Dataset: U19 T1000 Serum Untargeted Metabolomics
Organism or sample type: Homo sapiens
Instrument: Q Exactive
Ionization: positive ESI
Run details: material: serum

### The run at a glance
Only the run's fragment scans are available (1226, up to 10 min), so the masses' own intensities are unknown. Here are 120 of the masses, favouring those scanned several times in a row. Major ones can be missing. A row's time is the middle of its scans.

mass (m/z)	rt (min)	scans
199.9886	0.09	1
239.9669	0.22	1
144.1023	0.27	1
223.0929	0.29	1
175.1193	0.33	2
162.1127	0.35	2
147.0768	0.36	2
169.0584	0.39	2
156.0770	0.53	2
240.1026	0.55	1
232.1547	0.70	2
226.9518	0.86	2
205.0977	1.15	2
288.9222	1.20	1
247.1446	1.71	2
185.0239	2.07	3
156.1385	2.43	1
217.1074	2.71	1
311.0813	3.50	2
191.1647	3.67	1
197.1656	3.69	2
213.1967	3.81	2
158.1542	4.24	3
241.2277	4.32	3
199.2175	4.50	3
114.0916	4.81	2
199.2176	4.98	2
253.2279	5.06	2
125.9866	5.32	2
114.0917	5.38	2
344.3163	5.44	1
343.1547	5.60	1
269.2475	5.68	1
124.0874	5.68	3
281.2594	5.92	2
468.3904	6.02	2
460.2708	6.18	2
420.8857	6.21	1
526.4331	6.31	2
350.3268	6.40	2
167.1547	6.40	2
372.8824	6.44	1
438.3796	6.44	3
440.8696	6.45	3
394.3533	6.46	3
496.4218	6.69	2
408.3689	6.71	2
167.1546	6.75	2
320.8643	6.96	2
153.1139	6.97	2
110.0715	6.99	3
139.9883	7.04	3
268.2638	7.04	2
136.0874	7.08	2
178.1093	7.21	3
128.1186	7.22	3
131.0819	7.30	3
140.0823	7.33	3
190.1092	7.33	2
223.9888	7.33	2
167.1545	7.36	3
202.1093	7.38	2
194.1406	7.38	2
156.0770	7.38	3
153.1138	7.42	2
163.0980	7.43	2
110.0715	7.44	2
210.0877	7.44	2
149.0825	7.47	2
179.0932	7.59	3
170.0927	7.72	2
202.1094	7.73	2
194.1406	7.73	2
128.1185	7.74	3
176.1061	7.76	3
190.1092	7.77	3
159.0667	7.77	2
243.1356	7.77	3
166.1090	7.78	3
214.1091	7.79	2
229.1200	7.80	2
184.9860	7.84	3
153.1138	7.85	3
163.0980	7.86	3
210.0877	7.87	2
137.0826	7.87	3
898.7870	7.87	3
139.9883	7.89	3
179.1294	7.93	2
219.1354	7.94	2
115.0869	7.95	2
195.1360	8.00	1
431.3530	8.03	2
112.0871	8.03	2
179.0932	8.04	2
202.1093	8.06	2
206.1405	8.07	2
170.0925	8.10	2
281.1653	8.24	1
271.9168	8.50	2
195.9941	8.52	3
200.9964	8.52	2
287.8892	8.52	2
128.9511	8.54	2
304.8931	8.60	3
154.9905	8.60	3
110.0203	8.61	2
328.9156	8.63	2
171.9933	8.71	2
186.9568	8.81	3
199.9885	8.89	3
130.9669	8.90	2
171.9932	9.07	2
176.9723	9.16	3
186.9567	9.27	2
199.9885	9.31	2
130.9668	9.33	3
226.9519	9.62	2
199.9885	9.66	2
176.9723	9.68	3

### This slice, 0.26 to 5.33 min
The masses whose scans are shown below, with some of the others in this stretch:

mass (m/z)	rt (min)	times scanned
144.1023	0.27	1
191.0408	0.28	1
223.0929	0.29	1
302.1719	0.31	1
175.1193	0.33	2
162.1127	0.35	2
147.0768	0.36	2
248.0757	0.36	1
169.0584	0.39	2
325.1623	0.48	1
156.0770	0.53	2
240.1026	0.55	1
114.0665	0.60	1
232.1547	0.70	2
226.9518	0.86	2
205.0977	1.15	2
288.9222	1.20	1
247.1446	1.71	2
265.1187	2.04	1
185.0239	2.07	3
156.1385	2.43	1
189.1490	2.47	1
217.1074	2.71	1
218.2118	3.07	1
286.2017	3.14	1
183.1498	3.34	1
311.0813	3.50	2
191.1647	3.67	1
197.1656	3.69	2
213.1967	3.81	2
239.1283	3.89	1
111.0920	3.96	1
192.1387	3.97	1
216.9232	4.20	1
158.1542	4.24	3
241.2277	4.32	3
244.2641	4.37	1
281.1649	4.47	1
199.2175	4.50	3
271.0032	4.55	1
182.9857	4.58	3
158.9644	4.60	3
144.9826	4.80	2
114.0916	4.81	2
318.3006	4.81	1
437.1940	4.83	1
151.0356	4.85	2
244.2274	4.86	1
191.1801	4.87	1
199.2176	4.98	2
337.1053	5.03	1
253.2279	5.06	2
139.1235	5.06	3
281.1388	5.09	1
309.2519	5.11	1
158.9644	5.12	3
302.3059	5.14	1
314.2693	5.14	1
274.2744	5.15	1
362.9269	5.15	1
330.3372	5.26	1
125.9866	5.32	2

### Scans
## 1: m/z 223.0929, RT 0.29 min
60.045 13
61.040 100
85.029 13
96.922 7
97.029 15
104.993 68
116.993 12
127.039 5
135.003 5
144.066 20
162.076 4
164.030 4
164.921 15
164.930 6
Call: Ion C7H15N2O6+, likely [M+H]+ of C7H14N2O6; structure open. (p = 1.00). Class: Organooxygen compounds.
Structure candidates for C7H14N2O6 [M+H]+, most likely first:
  NC(=O)NC1OC(CO)C(O)C(O)C1O 49%
  none of these 51%
Annotated peaks:
  162.076 = C6H12NO4+ (loss of CH3NO2)
  144.066 = C6H10NO3+ (loss of CH5NO3)
  135.003 = C2H3N2O5+ (loss of C5H12O)
  127.039 = C6H7O3+
  116.993 = C2HN2O4+
  97.029 = C5H5O2+
  85.029 = C4H5O2+ (loss of C3H10N2O4)
  60.045 = C2H6NO+ (loss of C5H9NO5)

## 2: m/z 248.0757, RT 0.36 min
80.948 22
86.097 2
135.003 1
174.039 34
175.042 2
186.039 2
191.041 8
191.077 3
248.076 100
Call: Ion C8H11N5NaO3+, likely [M+Na]+ of C8H11N5O3; structure open. (p = 0.92). Class: Imidazopyrimidines. This ion alone may not settle the call.
Annotated peaks:
  248.076 = C8H11N5NaO3+ (precursor)
  186.039 = C6H5N5NaO+ (loss of C2H6O2)
  174.039 = C5H5N5NaO+ (loss of C3H6O2)

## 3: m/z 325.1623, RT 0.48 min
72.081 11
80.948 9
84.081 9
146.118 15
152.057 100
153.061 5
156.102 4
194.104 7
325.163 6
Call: [M+H]+ of Valacyclovir (C13H20N6O4); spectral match. C(COCn1cnc2c(O)nc(=N)[nH]c21)OC(=O)C(N)C(C)C. Compound class: Organic acids and derivatives / Carboxylic acids and derivatives.
Annotated peaks:
  325.163 = C13H21N6O4+ (precursor)
  156.102 = C8H14NO2+ (loss of C5H7N5O2)
  152.057 = C5H6N5O+ (piece *n1cnc2c(O)nc(=N)[nH]c21)
  146.118 = C7H16NO2+ (piece *CCOC(=O)C(N)C(C)C)
  84.081 = C5H10N+
  72.081 = C4H10N+ valine immonium

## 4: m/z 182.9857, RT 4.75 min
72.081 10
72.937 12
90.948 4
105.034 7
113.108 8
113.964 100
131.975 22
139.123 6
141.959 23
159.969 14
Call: Reads as inorganic or metal-containing ion. (p = 0.80)

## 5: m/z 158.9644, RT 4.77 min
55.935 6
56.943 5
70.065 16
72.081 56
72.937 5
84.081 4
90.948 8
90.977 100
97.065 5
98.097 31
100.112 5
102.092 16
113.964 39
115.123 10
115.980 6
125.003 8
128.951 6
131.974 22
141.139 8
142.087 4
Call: Reads as salt cluster ion. This scan alone may not settle the call. (p = 0.78)

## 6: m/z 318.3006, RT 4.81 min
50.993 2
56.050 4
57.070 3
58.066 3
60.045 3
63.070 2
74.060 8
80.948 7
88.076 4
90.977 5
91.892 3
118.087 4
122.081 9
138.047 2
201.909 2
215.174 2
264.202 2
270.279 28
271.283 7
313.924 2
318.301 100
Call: Tentatively N,N-bis(2-hydroxyethyl)tetradecan-1-amine oxide, CCCCCCCCCCCCCC[N+]([O-])(CCO)CCO or a related isomer (C18H39NO3, [M+H]+). (p = 0.68). Class: Organonitrogen compounds.
Annotated peaks:
  318.301 = C18H40NO3+ (precursor)
  270.279 = C17H36NO+ (loss of CH4O2)
  122.081 = C4H12NO3+ (loss of C14H28)
  118.087 = C5H12NO2+
  88.076 = C4H10NO+
  74.060 = C3H8NO+
  60.045 = C2H6NO+
  58.066 = C3H8N+
  57.070 = C4H9+
  56.050 = C3H6N+

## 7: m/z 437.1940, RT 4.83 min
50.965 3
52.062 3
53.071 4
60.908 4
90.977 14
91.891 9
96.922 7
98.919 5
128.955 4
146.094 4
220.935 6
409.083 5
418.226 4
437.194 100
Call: Best ion formula, uncertain: C24H30NaO6+. This scan alone may not settle the call.

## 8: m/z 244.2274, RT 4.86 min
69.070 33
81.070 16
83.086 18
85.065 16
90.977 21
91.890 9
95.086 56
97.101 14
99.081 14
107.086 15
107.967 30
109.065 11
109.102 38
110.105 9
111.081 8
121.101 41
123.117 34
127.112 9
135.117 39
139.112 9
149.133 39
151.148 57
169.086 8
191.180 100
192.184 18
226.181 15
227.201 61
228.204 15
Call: Ion formula C14H30NO2+; adduct and structure open. (p = 1.00).
Annotated peaks:
  227.201 = C14H27O2+ (loss of NH3)
  191.180 = C14H23+ (loss of 2 H2O + NH3)
  151.148 = C11H19+
  149.133 = C11H17+
  127.112 = C8H15O+ (loss of C6H15NO)
  123.117 = C9H15+
  121.101 = C9H13+
  111.081 = C7H11O+
  109.102 = C8H13+
  109.065 = C7H9O+
  107.086 = C8H11+
  99.081 = C6H11O+ (loss of C8H19NO)
  97.101 = C7H13+ (loss of C7H17NO2)
  95.086 = C7H11+
  85.065 = C5H9O+ (loss of C9H21NO)
  83.086 = C6H11+ (loss of C8H19NO2)
  81.070 = C6H9+
  69.070 = C5H9+ (loss of C9H21NO2)

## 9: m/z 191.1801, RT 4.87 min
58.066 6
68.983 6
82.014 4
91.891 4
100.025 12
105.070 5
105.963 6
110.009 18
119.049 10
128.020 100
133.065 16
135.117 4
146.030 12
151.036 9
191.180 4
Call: Ion formula C14H23+; adduct and structure open. This scan alone may not settle the call. Much of the strong signal is not assigned to this ion.

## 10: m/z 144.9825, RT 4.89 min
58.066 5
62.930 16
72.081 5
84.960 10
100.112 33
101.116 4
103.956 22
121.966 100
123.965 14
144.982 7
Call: Reads as inorganic or metal-containing ion. (p = 0.80)

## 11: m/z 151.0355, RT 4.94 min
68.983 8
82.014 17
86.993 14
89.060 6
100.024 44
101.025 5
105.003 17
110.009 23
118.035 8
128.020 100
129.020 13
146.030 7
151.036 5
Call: Probably not a sample metabolite as such: magnesium adduct ion, MgC5H7N2O2+. (p = 0.79)

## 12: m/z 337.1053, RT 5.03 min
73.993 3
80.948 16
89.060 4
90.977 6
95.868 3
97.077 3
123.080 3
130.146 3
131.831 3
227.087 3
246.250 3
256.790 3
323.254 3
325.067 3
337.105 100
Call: Best ion formula, uncertain: C18H18NaO5+. This ion alone may not settle the call.

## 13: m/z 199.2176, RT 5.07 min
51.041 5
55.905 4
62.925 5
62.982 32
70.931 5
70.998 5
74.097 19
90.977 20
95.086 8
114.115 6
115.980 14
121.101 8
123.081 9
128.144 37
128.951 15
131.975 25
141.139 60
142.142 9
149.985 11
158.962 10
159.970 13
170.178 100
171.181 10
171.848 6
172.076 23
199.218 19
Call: Tentative formulas, best first: C12H27N2+ 0.19. Fragments with one fitting formula: 141.139 C8H17N2+, 128.144 C8H18N+, 74.097 C4H12N+.

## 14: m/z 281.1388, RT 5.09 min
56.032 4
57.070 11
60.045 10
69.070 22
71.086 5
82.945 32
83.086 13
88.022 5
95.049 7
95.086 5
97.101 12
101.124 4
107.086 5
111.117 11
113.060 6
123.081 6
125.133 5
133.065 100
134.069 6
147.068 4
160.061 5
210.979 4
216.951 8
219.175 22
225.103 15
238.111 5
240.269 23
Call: Best ion formula, uncertain: C15H21O5+. (p = 0.82).
Annotated peaks:
  133.065 = C9H9O+ (loss of C6H12O4)
  125.133 = C9H17+ (loss of C6H4O5)
  123.081 = C8H11O+ (loss of C7H10O4)
  113.060 = C6H9O2+ (loss of C9H12O3)
  111.117 = C8H15+ (loss of C7H6O5)
  107.086 = C8H11+ (loss of C7H10O5)
  97.101 = C7H13+ (loss of C8H8O5)
  95.086 = C7H11+ (loss of C8H10O5)
  95.049 = C6H7O+ (loss of C9H14O4)
  83.086 = C6H11+ (loss of C9H10O5)
  71.086 = C5H11+
  69.070 = C5H9+
  57.070 = C4H9+

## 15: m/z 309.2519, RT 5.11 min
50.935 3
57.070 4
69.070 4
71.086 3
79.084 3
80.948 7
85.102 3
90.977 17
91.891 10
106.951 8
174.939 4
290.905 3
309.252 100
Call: Best ion formula, uncertain: C16H34N2NaO2+. This ion alone may not settle the call.

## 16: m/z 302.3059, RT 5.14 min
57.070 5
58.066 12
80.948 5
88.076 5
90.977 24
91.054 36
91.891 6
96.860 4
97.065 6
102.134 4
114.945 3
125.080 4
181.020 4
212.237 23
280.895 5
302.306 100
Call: Best ion formula, uncertain: C18H40NO2+.

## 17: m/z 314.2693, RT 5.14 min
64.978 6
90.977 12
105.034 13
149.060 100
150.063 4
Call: Ion formula C18H36NO3+; adduct and structure open.

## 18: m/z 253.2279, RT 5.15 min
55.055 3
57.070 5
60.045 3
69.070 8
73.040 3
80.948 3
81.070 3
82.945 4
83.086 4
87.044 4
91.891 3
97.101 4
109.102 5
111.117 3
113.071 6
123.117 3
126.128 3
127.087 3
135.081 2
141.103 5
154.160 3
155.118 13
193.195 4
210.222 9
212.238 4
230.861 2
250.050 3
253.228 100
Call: Best ion formula, uncertain: C15H29N2O+. This scan alone may not settle the call. (p = 0.78).
Annotated peaks:
  253.228 = C15H29N2O+ (precursor)
  210.222 = C14H28N+ (loss of HNCO)
  193.195 = C14H25+ (loss of CH4N2O)
  155.118 = C8H15N2O+ (loss of C7H14)
  154.160 = C10H20N+ (loss of C5H9NO)
  141.103 = C7H13N2O+ (loss of C8H16)
  135.081 = C9H11O+
  127.087 = C6H11N2O+ (loss of C9H18)
  126.128 = C8H16N+ (loss of C7H13NO)
  123.117 = C9H15+ (loss of C6H14N2O)
  113.071 = C5H9N2O+ (loss of C10H20)
  111.117 = C8H15+ (loss of C7H14N2O)
  109.102 = C8H13+ (loss of C7H16N2O)
  97.101 = C7H13+ (loss of C8H16N2O)
  83.086 = C6H11+ (loss of C9H18N2O)
  81.070 = C6H9+ (loss of C9H20N2O)
  73.040 = C2H5N2O+ (loss of C13H24)
  69.070 = C5H9+ (loss of C10H20N2O)
  60.045 = C2H6NO+ (loss of C13H23N)
  57.070 = C4H9+ (loss of C11H20N2O)
  55.055 = C4H7+ (loss of C11H22N2O)

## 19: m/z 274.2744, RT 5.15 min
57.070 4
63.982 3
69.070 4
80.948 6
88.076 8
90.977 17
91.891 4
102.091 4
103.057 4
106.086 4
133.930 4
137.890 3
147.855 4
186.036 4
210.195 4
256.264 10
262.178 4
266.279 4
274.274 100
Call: Ion formula C16H36NO2+; adduct and structure open. This scan alone may not settle the call.

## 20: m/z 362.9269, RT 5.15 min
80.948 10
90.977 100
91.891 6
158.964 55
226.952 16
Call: Reads as salt cluster ion. (p = 0.80)

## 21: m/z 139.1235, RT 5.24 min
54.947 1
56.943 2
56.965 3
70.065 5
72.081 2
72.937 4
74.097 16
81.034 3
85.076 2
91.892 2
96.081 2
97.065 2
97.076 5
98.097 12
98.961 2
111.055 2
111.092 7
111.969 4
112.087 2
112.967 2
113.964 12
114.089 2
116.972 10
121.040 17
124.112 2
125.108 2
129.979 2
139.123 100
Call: Best ion formula, uncertain: C8H15N2+. This scan alone may not settle the call.

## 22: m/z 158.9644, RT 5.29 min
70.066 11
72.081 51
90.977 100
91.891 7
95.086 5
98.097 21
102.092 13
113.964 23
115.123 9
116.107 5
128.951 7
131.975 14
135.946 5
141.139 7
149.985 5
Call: Reads as salt cluster ion. This scan alone may not settle the call. (p = 0.78)

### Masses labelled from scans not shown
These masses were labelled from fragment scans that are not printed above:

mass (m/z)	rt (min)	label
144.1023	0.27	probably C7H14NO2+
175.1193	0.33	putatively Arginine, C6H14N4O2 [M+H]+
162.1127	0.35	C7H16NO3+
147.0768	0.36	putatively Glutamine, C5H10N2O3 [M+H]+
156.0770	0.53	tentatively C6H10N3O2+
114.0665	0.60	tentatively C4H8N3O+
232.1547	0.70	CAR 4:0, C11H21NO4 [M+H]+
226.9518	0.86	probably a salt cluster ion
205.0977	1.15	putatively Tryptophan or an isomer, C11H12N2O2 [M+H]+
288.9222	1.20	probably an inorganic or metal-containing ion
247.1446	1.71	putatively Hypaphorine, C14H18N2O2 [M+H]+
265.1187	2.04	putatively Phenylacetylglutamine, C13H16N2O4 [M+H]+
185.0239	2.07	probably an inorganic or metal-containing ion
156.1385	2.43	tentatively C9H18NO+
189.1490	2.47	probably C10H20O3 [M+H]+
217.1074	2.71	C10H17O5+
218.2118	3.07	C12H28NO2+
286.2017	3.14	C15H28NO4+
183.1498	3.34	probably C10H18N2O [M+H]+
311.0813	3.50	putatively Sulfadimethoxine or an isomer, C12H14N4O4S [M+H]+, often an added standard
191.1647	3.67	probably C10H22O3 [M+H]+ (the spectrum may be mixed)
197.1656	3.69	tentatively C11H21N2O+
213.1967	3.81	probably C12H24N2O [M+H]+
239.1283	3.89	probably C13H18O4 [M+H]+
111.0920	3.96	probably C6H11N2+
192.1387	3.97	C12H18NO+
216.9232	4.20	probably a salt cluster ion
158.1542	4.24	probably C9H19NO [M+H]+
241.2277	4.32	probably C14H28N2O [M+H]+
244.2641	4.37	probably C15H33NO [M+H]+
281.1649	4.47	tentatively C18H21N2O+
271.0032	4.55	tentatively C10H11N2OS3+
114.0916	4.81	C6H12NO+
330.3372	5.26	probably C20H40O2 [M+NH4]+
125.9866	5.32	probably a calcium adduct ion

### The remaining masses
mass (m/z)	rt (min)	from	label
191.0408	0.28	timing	probably [M+2Na-H]+ of the molecule that gives 147.0768 (putatively Glutamine)
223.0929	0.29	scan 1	probably C7H14N2O6 [M+H]+
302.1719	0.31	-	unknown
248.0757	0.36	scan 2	probably C8H11N5O3 [M+Na]+
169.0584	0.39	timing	probably [M+Na]+ of the molecule that gives 147.0768 (putatively Glutamine)
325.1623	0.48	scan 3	putatively Valacyclovir, C13H20N6O4 [M+H]+
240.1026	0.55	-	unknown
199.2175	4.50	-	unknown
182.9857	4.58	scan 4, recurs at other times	probably an inorganic or metal-containing ion (perhaps background, or a peak's tail)
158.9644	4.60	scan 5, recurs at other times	probably a salt cluster ion (perhaps background, or a peak's tail)
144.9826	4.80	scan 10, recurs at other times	probably an inorganic or metal-containing ion (perhaps background, or a peak's tail)
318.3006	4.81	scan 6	tentatively N,N-bis(2-hydroxyethyl)tetradecan-1-amine oxide or an isomer, C18H39NO3 [M+H]+, usually a lab contaminant
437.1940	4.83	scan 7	tentatively C24H30NaO6+
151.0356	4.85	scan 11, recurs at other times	probably a magnesium adduct ion (perhaps background, or a peak's tail)
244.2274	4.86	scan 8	C14H30NO2+
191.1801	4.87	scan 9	probably C14H23+ (the spectrum may be mixed)
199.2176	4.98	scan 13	unknown
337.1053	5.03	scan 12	tentatively C18H18NaO5+
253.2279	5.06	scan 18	tentatively C15H29N2O+
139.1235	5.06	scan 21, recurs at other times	tentatively C8H15N2+ (perhaps background, or a peak's tail)
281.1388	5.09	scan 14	tentatively C15H21O5+
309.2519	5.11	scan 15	tentatively C16H34N2NaO2+
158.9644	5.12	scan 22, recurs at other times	probably a salt cluster ion (perhaps background, or a peak's tail)
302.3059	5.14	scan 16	tentatively C18H40NO2+
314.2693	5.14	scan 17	probably C18H36NO3+
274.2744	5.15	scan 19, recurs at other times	probably C16H36NO2+ (perhaps background, or a peak's tail)
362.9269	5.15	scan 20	probably a salt cluster ion

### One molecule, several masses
- At 0.36 min, 3 masses probably come from one molecule, putatively Glutamine (C5H10N2O3): 147.0768 [M+H]+, 169.0584 [M+Na]+ and 191.0408 [M+2Na-H]+.